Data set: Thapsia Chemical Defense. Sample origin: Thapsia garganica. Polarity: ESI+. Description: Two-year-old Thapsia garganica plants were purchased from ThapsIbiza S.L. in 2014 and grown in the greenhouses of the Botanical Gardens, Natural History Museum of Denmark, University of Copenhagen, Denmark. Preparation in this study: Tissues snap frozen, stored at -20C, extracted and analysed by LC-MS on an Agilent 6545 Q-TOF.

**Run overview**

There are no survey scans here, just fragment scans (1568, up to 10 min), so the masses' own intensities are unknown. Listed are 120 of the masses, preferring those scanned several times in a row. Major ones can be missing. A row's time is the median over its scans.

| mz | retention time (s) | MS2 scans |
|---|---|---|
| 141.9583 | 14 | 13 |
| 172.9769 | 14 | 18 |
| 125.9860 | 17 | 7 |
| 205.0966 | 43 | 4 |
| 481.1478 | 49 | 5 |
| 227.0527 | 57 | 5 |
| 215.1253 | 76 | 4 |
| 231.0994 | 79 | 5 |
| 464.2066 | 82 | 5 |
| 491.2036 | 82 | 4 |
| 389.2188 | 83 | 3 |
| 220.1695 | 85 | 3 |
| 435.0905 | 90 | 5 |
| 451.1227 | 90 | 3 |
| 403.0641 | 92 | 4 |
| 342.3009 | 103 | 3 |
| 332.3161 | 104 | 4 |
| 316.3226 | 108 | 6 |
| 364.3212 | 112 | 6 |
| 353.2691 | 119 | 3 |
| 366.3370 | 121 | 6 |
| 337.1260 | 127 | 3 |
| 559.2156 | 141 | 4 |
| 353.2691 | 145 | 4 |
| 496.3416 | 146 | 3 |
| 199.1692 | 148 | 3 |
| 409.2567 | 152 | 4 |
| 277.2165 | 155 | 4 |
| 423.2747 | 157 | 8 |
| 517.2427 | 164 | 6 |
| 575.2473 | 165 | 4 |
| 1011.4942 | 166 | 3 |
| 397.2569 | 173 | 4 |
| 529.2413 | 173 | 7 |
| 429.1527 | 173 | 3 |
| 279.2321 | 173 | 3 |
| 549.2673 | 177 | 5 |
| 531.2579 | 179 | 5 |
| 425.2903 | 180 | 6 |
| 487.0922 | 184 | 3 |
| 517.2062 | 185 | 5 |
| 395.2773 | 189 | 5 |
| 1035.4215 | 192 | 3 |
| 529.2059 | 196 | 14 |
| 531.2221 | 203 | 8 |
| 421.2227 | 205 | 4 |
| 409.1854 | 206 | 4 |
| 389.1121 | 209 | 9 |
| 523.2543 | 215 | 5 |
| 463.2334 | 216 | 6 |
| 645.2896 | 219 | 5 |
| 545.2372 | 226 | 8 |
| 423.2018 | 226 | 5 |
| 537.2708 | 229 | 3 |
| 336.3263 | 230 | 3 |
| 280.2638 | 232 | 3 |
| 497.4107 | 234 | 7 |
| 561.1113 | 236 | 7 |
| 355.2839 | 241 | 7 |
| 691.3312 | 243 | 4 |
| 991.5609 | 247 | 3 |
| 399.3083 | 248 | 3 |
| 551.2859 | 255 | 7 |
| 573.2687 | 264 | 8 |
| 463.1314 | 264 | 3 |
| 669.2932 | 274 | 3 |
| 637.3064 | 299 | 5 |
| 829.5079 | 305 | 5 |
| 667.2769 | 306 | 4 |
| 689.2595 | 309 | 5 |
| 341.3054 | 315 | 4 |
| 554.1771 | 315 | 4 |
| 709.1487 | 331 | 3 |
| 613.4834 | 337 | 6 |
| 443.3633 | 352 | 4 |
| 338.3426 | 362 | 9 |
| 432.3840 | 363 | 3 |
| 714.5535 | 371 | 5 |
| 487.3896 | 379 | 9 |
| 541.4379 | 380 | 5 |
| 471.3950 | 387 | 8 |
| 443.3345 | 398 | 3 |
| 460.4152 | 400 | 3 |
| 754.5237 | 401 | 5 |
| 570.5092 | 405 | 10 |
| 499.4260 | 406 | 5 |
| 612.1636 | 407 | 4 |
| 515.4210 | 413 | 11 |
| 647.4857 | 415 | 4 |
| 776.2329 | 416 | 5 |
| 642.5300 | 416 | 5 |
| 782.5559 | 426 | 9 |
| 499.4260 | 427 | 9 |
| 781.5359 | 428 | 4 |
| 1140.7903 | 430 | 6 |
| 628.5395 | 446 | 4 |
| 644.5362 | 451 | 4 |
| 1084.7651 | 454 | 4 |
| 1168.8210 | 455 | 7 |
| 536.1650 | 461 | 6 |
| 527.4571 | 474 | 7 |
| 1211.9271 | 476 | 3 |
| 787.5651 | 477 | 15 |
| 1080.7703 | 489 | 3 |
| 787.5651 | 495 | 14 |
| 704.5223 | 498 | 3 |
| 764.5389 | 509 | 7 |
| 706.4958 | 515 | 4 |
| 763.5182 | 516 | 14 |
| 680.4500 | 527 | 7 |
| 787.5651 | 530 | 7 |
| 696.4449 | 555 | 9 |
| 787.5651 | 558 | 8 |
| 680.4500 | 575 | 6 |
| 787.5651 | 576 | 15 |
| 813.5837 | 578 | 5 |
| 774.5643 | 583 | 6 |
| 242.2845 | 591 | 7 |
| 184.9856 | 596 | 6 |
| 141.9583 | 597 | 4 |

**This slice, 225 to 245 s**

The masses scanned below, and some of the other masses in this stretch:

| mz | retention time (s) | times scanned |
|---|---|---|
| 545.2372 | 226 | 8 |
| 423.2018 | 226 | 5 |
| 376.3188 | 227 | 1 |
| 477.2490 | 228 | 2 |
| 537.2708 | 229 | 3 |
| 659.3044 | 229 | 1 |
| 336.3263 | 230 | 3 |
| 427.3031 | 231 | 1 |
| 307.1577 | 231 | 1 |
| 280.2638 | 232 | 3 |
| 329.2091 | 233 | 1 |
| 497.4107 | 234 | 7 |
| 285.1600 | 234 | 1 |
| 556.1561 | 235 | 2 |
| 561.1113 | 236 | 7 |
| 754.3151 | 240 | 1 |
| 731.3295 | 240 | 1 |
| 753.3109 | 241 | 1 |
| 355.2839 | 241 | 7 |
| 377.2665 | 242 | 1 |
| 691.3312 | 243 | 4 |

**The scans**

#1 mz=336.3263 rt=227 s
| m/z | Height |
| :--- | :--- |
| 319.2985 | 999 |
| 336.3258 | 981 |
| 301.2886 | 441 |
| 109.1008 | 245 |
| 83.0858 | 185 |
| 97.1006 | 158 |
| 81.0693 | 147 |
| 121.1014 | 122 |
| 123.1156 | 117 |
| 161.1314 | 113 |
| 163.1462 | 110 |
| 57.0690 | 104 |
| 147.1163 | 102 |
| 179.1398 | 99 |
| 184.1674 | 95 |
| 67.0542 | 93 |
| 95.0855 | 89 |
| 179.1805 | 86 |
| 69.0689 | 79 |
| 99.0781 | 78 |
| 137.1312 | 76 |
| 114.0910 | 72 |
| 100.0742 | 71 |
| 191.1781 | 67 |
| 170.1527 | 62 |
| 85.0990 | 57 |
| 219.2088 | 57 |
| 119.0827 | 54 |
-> Composition C22H42NO+; not identified further. Confidence 0.99.
Fragment ions:
  m/z 57.0690 C4H9+
  m/z 67.0542 C5H7+
  m/z 69.0689 C5H9+
  m/z 81.0693 C6H9+
  m/z 83.0858 C6H11+
  m/z 95.0855 C7H11+
  m/z 97.1006 C7H13+
  m/z 109.1008 C8H13+
  m/z 114.0910 C6H12NO+
  m/z 121.1014 C9H13+
  m/z 147.1163 C11H15+
  m/z 161.1314 C12H17+
  m/z 170.1527 C10H20NO+ loss of C12H22
  m/z 301.2886 C22H37+ loss of H2O + NH3
  m/z 319.2985 C22H39O+ loss of NH3
  m/z 336.3258 C22H42NO+ precursor

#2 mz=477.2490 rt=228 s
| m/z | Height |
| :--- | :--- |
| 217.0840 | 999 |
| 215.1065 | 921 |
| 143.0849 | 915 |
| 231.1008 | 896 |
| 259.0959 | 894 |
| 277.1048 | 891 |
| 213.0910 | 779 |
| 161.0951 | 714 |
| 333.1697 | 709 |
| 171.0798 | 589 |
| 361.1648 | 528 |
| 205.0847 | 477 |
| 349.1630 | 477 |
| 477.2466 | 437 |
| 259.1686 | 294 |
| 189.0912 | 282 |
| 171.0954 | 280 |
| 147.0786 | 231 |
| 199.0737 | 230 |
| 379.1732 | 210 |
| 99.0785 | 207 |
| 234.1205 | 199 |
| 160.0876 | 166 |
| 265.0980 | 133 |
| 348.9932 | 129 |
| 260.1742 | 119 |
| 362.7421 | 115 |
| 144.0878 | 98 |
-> Best ion formula, uncertain: C26H37O8+. Confidence 0.57.
Fragment ions:
  m/z 143.0849 C11H11+
  m/z 160.0876 C11H12O+•
  m/z 161.0951 C11H13O+
  m/z 171.0798 C12H11O+
  m/z 189.0912 C12H13O2+
  m/z 205.0847 C12H13O3+
  m/z 213.0910 C14H13O2+
  m/z 215.1065 C14H15O2+
  m/z 231.1008 C14H15O3+
  m/z 259.0959 C15H15O4+
  m/z 259.1686 C17H23O2+
  m/z 333.1697 C19H25O5+ loss of C7H12O3
  m/z 349.1630 C19H25O6+ loss of C7H12O2
  m/z 361.1648 C20H25O6+ loss of C6H12O2
  m/z 379.1732 C20H27O7+ loss of C6H10O
  m/z 477.2466 C26H37O8+ precursor

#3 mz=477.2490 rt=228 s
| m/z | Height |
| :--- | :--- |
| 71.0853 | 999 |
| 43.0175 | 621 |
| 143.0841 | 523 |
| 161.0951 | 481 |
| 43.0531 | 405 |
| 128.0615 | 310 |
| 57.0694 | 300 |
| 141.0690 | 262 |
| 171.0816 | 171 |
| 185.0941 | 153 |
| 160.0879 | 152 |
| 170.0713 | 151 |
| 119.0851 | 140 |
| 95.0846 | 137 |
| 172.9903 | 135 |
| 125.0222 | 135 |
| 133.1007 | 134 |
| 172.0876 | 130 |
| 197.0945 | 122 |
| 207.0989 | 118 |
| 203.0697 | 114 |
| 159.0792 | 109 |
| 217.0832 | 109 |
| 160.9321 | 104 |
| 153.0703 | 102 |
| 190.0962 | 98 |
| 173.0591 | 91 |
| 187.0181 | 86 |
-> Best ion formula, uncertain: C26H37O8+. This scan alone may not settle the call. Confidence 0.76.
Fragment ions:
  m/z 43.0175 C2H3O+
  m/z 57.0694 C4H9+
  m/z 71.0853 C5H11+
  m/z 95.0846 C7H11+
  m/z 119.0851 C9H11+
  m/z 125.0222 C6H5O3+
  m/z 128.0615 C10H8+•
  m/z 133.1007 C10H13+
  m/z 141.0690 C11H9+
  m/z 153.0703 C12H9+
  m/z 159.0792 C11H11O+
  m/z 160.0879 C11H12O+•
  m/z 161.0951 C11H13O+
  m/z 172.0876 C12H12O+•
  m/z 173.0591 C11H9O2+
  m/z 203.0697 C12H11O3+

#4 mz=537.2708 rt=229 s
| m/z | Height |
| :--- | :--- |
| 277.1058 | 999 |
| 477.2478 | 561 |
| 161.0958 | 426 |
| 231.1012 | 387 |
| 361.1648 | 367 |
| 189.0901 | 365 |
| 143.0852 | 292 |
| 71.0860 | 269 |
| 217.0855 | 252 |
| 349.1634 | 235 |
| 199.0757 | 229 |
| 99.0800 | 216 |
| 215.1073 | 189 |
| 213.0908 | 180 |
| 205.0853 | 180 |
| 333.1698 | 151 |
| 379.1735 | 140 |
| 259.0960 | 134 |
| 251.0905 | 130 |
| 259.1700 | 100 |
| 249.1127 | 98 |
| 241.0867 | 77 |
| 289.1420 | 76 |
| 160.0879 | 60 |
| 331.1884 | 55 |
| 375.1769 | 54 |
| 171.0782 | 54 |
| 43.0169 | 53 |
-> Likely formula C28H40O10 ([M+H]+, ion C28H41O10+). Confidence 0.96.
Fragment ions:
  m/z 43.0169 C2H3O+
  m/z 71.0860 C5H11+
  m/z 99.0800 C6H11O+
  m/z 143.0852 C11H11+
  m/z 161.0958 C11H13O+
  m/z 189.0901 C12H13O2+
  m/z 199.0757 C13H11O2+
  m/z 205.0853 C12H13O3+
  m/z 213.0908 C14H13O2+
  m/z 217.0855 C13H13O3+
  m/z 231.1012 C14H15O3+
  m/z 251.0905 C13H15O5+
  m/z 259.0960 C15H15O4+
  m/z 277.1058 C15H17O5+
  m/z 289.1420 C17H21O4+
  m/z 333.1698 C19H25O5+
  m/z 349.1634 C19H25O6+ loss of C9H16O4
  m/z 361.1648 C20H25O6+ loss of C8H16O4
  m/z 379.1735 C20H27O7+ loss of C8H14O3
  m/z 477.2478 C26H37O8+ loss of C2H4O2

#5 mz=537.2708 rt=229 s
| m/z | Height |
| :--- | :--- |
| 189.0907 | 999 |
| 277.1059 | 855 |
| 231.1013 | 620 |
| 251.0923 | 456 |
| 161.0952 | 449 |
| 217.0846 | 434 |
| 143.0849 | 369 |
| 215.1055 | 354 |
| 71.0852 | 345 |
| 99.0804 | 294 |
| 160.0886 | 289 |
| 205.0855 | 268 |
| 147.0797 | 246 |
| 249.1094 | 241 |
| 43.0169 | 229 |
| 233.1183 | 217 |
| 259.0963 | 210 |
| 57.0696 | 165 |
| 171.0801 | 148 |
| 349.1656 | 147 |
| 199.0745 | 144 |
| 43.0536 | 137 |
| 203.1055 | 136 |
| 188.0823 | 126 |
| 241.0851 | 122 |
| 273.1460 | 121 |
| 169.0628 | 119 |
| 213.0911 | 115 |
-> Likely formula C28H40O10 ([M+H]+, ion C28H41O10+). Confidence 0.84.
Fragment ions:
  m/z 43.0169 C2H3O+
  m/z 43.0536 C3H7+
  m/z 57.0696 C4H9+
  m/z 71.0852 C5H11+
  m/z 99.0804 C6H11O+
  m/z 143.0849 C11H11+
  m/z 147.0797 C10H11O+
  m/z 160.0886 C11H12O+•
  m/z 161.0952 C11H13O+
  m/z 171.0801 C12H11O+
  m/z 188.0823 C12H12O2+•
  m/z 189.0907 C12H13O2+
  m/z 199.0745 C13H11O2+
  m/z 203.1055 C13H15O2+
  m/z 205.0855 C12H13O3+
  m/z 213.0911 C14H13O2+
  m/z 215.1055 C14H15O2+
  m/z 217.0846 C13H13O3+
  m/z 231.1013 C14H15O3+
  m/z 241.0851 C15H13O3+
  m/z 259.0963 C15H15O4+
  m/z 277.1059 C15H17O5+

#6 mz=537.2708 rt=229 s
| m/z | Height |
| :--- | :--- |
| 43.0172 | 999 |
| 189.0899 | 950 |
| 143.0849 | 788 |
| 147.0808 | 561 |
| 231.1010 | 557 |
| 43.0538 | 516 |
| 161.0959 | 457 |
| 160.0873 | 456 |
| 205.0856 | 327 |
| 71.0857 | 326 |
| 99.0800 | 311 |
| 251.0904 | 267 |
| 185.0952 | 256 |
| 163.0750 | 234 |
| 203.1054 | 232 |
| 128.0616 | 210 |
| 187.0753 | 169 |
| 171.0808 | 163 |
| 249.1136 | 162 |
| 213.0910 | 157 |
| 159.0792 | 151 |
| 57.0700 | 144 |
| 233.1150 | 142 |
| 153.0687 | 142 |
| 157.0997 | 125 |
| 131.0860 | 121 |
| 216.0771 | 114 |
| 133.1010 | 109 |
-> Composition C28H41O10+; not identified further. Confidence 0.93.
Fragment ions:
  m/z 43.0172 C2H3O+
  m/z 43.0538 C3H7+
  m/z 57.0700 C4H9+
  m/z 71.0857 C5H11+
  m/z 99.0800 C6H11O+
  m/z 128.0616 C10H8+•
  m/z 131.0860 C10H11+
  m/z 133.1010 C10H13+
  m/z 143.0849 C11H11+
  m/z 147.0808 C10H11O+
  m/z 153.0687 C12H9+
  m/z 159.0792 C11H11O+
  m/z 160.0873 C11H12O+•
  m/z 161.0959 C11H13O+
  m/z 163.0750 C10H11O2+
  m/z 171.0808 C12H11O+
  m/z 185.0952 C13H13O+
  m/z 187.0753 C12H11O2+
  m/z 189.0899 C12H13O2+
  m/z 203.1054 C13H15O2+
  m/z 205.0856 C12H13O3+
  m/z 213.0910 C14H13O2+
  m/z 216.0771 C13H12O3+•
  m/z 231.1010 C14H15O3+
  m/z 251.0904 C13H15O5+

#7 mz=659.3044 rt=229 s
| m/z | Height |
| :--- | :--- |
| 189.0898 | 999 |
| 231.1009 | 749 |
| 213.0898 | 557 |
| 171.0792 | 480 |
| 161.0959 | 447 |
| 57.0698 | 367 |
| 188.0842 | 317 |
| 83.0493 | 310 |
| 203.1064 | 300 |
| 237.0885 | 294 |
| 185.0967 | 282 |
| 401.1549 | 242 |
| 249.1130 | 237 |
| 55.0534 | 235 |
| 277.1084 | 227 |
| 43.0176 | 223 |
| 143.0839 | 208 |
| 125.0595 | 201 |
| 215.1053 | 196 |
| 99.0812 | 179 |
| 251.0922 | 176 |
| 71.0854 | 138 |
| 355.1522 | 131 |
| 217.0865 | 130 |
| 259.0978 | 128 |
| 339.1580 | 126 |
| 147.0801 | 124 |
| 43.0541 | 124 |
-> Likely formula C33H48O12 ([M+Na]+, ion C33H48NaO12+). This scan alone may not settle the call. Confidence 0.80.
Fragment ions:
  m/z 43.0176 C2H3O+
  m/z 43.0541 C3H7+
  m/z 55.0534 C4H7+
  m/z 57.0698 C4H9+
  m/z 71.0854 C5H11+
  m/z 83.0493 C5H7O+
  m/z 99.0812 C6H11O+
  m/z 125.0595 C7H9O2+
  m/z 147.0801 C10H11O+
  m/z 161.0959 C11H13O+
  m/z 171.0792 C12H11O+
  m/z 185.0967 C13H13O+
  m/z 189.0898 C12H13O2+
  m/z 203.1064 C13H15O2+
  m/z 213.0898 C14H13O2+
  m/z 215.1053 C14H15O2+
  m/z 217.0865 C13H13O3+
  m/z 231.1009 C14H15O3+
  m/z 237.0885 C14H14NaO2+
  m/z 339.1580 C21H23O4+
  m/z 401.1549 C20H26NaO7+
Possible structures for C33H48O12 [M+Na]+ (probability):
  0.08 CC=C(C)C(=O)OC1C(C)=C2C(C1OC(=O)CCCCCC)C(C)(OC(C)=O)CC(OC(=O)CCC)C1(O)C2OC(=O)C1(C)O (in silico)
  0.06 CC=C(C)C(=O)OC1C(C)=C2C(C1OC(=O)CCCCCCC)C(C)(OC(C)=O)CC(OC(=O)CC)C1(O)C2OC(=O)C1(C)O
  0.04 CC=C(C)C(=O)OC1C(C)=C2C(C1OC(=O)CCCCC)C(C)(OC(C)=O)CC(OC(=O)CCC)C1(O)C2OC2OCOC21C
  0.82 something else

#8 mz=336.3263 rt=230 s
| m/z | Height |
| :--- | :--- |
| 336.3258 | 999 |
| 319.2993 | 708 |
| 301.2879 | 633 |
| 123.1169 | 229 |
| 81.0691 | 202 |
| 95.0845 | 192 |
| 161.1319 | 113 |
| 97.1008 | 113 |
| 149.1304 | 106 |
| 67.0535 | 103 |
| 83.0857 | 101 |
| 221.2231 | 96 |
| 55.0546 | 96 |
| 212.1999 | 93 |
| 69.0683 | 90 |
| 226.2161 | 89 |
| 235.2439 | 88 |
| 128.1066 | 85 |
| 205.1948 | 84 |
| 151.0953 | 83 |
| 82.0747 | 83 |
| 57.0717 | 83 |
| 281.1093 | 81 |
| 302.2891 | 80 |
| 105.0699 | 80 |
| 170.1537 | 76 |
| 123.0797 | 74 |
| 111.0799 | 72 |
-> Tentatively the lipid FA 22:2 amide (C22H41NO, [M+H]+). Confidence 0.56.
Fragment ions:
  m/z 55.0546 C4H7+
  m/z 67.0535 C5H7+
  m/z 81.0691 C6H9+
  m/z 83.0857 C6H11+
  m/z 95.0845 C7H11+
  m/z 97.1008 C7H13+
  m/z 105.0699 C8H9+
  m/z 111.0799 C7H11O+
  m/z 123.0797 C8H11O+
  m/z 123.1169 C9H15+
  m/z 128.1066 C7H14NO+
  m/z 161.1319 C12H17+
  m/z 170.1537 C10H20NO+ loss of C12H22
  m/z 205.1948 C15H25+ loss of C7H17NO
  m/z 212.1999 C13H26NO+ loss of C9H16
  m/z 226.2161 C14H28NO+ loss of C8H14
  m/z 301.2879 C22H37+ loss of H2O + NH3
  m/z 319.2993 C22H39O+ loss of NH3
  m/z 336.3258 C22H42NO+ precursor

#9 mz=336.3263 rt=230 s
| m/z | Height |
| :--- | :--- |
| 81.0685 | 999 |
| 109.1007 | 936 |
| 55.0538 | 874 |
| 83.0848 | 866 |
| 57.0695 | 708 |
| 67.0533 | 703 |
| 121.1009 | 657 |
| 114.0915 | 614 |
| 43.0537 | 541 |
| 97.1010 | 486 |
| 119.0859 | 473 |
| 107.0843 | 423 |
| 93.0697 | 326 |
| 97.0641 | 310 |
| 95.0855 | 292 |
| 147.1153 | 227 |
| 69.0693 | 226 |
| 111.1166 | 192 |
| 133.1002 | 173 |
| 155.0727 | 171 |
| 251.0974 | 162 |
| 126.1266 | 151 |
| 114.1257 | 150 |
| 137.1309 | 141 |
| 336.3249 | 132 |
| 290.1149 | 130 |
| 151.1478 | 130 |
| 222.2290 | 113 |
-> Composition C22H42NO+; not identified further. Confidence 0.97.
Fragment ions:
  m/z 43.0537 C3H7+
  m/z 55.0538 C4H7+
  m/z 57.0695 C4H9+
  m/z 67.0533 C5H7+
  m/z 69.0693 C5H9+
  m/z 83.0848 C6H11+
  m/z 93.0697 C7H9+
  m/z 95.0855 C7H11+
  m/z 97.0641 C6H9O+
  m/z 97.1010 C7H13+
  m/z 109.1007 C8H13+
  m/z 111.1166 C8H15+
  m/z 114.0915 C6H12NO+
  m/z 119.0859 C9H11+
  m/z 121.1009 C9H13+
  m/z 126.1266 C8H16N+
  m/z 133.1002 C10H13+
  m/z 151.1478 C11H19+ loss of C11H23NO
  m/z 336.3249 C22H42NO+ precursor

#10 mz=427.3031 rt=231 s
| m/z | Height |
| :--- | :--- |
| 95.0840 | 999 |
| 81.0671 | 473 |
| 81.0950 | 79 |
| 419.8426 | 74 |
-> Best ion formula, uncertain: C22H44NaO6+.

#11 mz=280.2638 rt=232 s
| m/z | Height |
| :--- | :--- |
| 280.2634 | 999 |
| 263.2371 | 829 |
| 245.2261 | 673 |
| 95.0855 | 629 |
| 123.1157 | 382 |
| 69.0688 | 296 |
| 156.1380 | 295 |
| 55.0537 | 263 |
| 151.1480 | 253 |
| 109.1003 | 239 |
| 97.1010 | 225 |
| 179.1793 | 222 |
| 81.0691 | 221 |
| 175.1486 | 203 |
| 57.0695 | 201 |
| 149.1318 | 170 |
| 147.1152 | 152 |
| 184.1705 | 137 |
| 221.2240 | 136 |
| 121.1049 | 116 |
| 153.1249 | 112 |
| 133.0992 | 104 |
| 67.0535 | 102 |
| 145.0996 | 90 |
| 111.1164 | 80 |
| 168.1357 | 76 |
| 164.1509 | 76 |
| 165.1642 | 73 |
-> Tentatively the lipid FA 18:2 amide (C18H33NO, [M+H]+). Confidence 0.56.
Fragment ions:
  m/z 55.0537 C4H7+
  m/z 57.0695 C4H9+
  m/z 67.0535 C5H7+
  m/z 69.0688 C5H9+
  m/z 81.0691 C6H9+ loss of C12H25NO
  m/z 95.0855 C7H11+ loss of C11H23NO
  m/z 97.1010 C7H13+ loss of C11H21NO
  m/z 109.1003 C8H13+ loss of C10H21NO
  m/z 111.1164 C8H15+ loss of C10H19NO
  m/z 123.1157 C9H15+ loss of C9H19NO
  m/z 149.1318 C11H17+ loss of C7H17NO
  m/z 151.1480 C11H19+ loss of C7H15NO
  m/z 156.1380 C9H18NO+ loss of C9H16
  m/z 165.1642 C12H21+ loss of C6H13NO
  m/z 179.1793 C13H23+ loss of C5H11NO
  m/z 245.2261 C18H29+ loss of H2O + NH3
  m/z 263.2371 C18H31O+ loss of NH3
  m/z 280.2634 C18H34NO+ precursor

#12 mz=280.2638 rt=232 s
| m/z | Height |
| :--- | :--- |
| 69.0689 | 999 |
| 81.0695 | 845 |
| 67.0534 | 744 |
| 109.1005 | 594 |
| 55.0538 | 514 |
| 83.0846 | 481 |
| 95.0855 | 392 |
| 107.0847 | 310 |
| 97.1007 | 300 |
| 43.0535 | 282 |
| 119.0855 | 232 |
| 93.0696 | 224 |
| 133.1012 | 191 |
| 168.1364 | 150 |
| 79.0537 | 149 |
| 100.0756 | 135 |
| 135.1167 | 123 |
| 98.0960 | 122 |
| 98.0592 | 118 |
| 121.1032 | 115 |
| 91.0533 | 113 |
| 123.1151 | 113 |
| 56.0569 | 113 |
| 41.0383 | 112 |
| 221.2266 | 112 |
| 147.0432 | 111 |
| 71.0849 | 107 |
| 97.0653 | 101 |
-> Tentatively the lipid FA 18:2 amide (C18H33NO, [M+H]+). Confidence 0.64.
Fragment ions:
  m/z 41.0383 C3H5+
  m/z 43.0535 C3H7+
  m/z 55.0538 C4H7+
  m/z 67.0534 C5H7+
  m/z 69.0689 C5H9+
  m/z 71.0849 C5H11+
  m/z 79.0537 C6H7+
  m/z 81.0695 C6H9+ loss of C12H25NO
  m/z 83.0846 C6H11+ loss of C12H23NO
  m/z 91.0533 C7H7+
  m/z 93.0696 C7H9+ loss of C11H25NO
  m/z 95.0855 C7H11+ loss of C11H23NO
  m/z 97.0653 C6H9O+ loss of C12H25N
  m/z 97.1007 C7H13+ loss of C11H21NO
  m/z 98.0592 C5H8NO+ loss of C13H26
  m/z 98.0960 C6H12N+ loss of C12H22O
  m/z 100.0756 C5H10NO+ loss of C13H24
  m/z 107.0847 C8H11+ loss of C10H23NO
  m/z 109.1005 C8H13+ loss of C10H21NO
  m/z 119.0855 C9H11+
  m/z 133.1012 C10H13+
  m/z 135.1167 C10H15+ loss of C8H19NO
  m/z 221.2266 C16H29+ loss of C2H5NO

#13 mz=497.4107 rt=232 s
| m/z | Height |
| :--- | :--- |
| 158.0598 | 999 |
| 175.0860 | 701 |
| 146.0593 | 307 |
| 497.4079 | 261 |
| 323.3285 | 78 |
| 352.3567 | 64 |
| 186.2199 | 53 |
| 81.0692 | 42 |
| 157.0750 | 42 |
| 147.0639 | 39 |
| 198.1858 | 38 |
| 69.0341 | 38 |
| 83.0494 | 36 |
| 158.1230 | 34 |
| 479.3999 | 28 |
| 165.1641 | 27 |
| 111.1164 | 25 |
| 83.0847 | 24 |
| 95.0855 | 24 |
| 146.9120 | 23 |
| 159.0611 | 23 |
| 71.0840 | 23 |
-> Likely formula C32H52N2O2 ([M+H]+, ion C32H53N2O2+). Confidence 0.86.
Fragment ions:
  m/z 81.0692 C6H9+
  m/z 146.0593 C9H8NO+
  m/z 157.0750 C10H9N2+
  m/z 158.0598 C10H8NO+
  m/z 175.0860 C10H11N2O+
  m/z 352.3567 C23H46NO+ loss of C9H7NO
  m/z 497.4079 C32H53N2O2+ precursor

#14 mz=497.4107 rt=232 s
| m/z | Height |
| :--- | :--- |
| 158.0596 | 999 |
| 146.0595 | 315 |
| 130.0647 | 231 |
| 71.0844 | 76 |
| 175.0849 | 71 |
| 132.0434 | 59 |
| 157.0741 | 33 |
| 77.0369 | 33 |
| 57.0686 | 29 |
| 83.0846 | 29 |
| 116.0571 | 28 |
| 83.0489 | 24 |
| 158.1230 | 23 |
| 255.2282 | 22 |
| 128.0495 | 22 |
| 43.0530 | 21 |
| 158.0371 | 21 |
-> Composition C32H53N2O2+; not identified further. Confidence 0.94.
Fragment ions:
  m/z 71.0844 C5H11+
  m/z 130.0647 C9H8N+
  m/z 132.0434 C8H6NO+
  m/z 146.0595 C9H8NO+
  m/z 158.0596 C10H8NO+

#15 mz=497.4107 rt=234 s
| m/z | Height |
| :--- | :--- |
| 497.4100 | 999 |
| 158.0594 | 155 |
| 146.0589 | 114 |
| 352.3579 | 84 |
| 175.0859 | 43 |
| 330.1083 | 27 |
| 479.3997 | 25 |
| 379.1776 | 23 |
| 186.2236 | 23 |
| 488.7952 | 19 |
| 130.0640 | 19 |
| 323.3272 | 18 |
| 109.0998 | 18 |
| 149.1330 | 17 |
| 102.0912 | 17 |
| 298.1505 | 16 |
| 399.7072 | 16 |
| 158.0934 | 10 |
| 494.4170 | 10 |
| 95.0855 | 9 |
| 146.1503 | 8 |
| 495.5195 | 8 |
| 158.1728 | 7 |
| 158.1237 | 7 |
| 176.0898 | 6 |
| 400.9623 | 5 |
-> Precursor loses H2O to 479.3997. Fragments with one fitting formula: 102.0912 C5H12NO+, 95.0855 C7H11+.

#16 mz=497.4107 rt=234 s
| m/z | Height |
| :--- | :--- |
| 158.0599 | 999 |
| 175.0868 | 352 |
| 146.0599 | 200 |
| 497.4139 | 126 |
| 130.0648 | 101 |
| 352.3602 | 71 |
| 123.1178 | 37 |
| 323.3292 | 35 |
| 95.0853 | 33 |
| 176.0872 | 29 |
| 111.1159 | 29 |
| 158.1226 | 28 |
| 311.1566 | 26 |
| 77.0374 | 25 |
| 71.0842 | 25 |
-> Likely formula C32H52N2O2 ([M+H]+, ion C32H53N2O2+). Confidence 0.88.
Fragment ions:
  m/z 130.0648 C9H8N+
  m/z 146.0599 C9H8NO+
  m/z 158.0599 C10H8NO+
  m/z 175.0868 C10H11N2O+
  m/z 497.4139 C32H53N2O2+ precursor

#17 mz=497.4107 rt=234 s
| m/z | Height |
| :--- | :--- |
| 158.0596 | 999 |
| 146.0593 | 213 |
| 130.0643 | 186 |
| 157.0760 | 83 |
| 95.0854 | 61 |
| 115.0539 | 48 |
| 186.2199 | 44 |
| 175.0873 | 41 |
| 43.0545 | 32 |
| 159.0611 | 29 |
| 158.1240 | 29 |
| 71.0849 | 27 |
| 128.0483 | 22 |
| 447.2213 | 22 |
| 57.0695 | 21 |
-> Composition C32H53N2O2+; not identified further. Confidence 0.94.
Fragment ions:
  m/z 95.0854 C7H11+
  m/z 115.0539 C9H7+
  m/z 130.0643 C9H8N+
  m/z 146.0593 C9H8NO+
  m/z 157.0760 C10H9N2+
  m/z 158.0596 C10H8NO+

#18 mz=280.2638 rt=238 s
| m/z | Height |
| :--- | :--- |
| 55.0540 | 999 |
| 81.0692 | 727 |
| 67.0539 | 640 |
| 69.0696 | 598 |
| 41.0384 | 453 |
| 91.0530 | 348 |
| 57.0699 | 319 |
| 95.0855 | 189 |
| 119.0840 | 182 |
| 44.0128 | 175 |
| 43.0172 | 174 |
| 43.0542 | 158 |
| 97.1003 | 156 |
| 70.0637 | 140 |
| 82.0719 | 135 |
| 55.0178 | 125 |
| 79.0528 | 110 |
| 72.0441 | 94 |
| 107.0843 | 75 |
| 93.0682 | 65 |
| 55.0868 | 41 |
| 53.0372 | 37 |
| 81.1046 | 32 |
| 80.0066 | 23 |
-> Composition C18H34NO+; not identified further. Confidence 1.00.
Fragment ions:
  m/z 41.0384 C3H5+
  m/z 43.0172 C2H3O+
  m/z 43.0542 C3H7+
  m/z 44.0128 CH2NO+
  m/z 55.0178 C3H3O+
  m/z 55.0540 C4H7+
  m/z 57.0699 C4H9+
  m/z 67.0539 C5H7+
  m/z 69.0696 C5H9+
  m/z 72.0441 C3H6NO+
  m/z 81.0692 C6H9+ loss of C12H25NO
  m/z 95.0855 C7H11+ loss of C11H23NO
  m/z 97.1003 C7H13+ loss of C11H21NO
  m/z 107.0843 C8H11+ loss of C10H23NO

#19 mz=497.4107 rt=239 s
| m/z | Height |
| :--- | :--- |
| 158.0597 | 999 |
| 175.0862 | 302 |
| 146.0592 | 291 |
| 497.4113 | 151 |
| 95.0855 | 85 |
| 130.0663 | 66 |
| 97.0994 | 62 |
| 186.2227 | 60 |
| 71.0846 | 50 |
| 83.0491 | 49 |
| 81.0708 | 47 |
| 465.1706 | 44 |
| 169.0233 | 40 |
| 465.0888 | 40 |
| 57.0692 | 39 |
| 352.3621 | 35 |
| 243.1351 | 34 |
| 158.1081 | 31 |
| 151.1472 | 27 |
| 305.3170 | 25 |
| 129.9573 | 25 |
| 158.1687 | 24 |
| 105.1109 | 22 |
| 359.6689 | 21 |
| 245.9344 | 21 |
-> Likely formula C32H52N2O2 ([M+H]+, ion C32H53N2O2+). Confidence 0.85.
Fragment ions:
  m/z 71.0846 C5H11+
  m/z 83.0491 C5H7O+
  m/z 95.0855 C7H11+
  m/z 146.0592 C9H8NO+
  m/z 158.0597 C10H8NO+
  m/z 175.0862 C10H11N2O+
  m/z 497.4113 C32H53N2O2+ precursor

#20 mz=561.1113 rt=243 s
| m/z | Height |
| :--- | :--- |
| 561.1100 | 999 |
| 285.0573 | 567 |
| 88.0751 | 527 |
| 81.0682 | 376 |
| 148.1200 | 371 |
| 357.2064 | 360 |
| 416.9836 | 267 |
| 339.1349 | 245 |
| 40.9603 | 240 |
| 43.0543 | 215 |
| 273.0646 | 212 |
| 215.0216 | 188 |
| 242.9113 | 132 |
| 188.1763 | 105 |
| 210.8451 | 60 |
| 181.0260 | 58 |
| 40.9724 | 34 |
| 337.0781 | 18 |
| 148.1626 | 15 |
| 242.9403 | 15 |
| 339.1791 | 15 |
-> Fragments with one fitting formula: 88.0751 C4H10NO+, 43.0543 C3H7+.

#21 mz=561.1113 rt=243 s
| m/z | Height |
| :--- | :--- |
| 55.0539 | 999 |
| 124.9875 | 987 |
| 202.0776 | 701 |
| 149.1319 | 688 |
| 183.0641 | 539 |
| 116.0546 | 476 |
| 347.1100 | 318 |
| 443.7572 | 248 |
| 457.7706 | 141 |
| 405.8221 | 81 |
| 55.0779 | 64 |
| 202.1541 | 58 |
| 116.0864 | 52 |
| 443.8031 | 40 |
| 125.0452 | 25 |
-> Fragments with one fitting formula: 149.1319 C11H17+, 55.0539 C4H7+.

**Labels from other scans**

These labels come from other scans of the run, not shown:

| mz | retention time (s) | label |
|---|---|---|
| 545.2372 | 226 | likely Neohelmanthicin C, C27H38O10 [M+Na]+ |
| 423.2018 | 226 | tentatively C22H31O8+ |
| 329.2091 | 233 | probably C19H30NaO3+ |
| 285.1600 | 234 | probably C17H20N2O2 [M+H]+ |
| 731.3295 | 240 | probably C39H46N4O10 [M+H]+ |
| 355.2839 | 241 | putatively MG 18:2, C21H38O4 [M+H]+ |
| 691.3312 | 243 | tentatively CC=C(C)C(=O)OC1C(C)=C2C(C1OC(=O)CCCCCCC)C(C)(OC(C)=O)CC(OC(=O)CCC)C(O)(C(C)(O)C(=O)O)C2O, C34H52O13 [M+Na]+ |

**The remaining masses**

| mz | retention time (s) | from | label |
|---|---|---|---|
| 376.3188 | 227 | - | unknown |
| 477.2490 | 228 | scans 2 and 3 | tentatively C26H37O8+ |
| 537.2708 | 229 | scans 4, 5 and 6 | probably C28H40O10 [M+H]+ |
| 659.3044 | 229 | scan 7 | probably C33H48O12 [M+Na]+ |
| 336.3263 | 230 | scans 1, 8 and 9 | tentatively FA 22:2 amide, C22H41NO [M+H]+, usually a lab contaminant |
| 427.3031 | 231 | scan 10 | tentatively C22H44NaO6+ |
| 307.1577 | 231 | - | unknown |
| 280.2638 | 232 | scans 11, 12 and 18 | tentatively FA 18:2 amide, C18H33NO [M+H]+ |
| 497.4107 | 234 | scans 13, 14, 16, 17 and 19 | probably C32H52N2O2 [M+H]+ |
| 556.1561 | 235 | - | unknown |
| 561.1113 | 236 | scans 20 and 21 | unknown |
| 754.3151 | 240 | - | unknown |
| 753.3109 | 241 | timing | probably [M+Na]+ of the molecule that gives 731.3295 (C39H46N4O10) |
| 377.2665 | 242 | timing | probably [M+Na]+ of the molecule that gives 355.2839 (putatively MG 18:2) |

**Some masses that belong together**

- At 240 s, 2 masses probably come from one molecule, C39H46N4O10: 731.3295 [M+H]+ and 753.3109 [M+Na]+.
- At 241 s, 2 masses probably come from one molecule, putatively MG 18:2 (C21H38O4): 355.2839 [M+H]+ and 377.2665 [M+Na]+.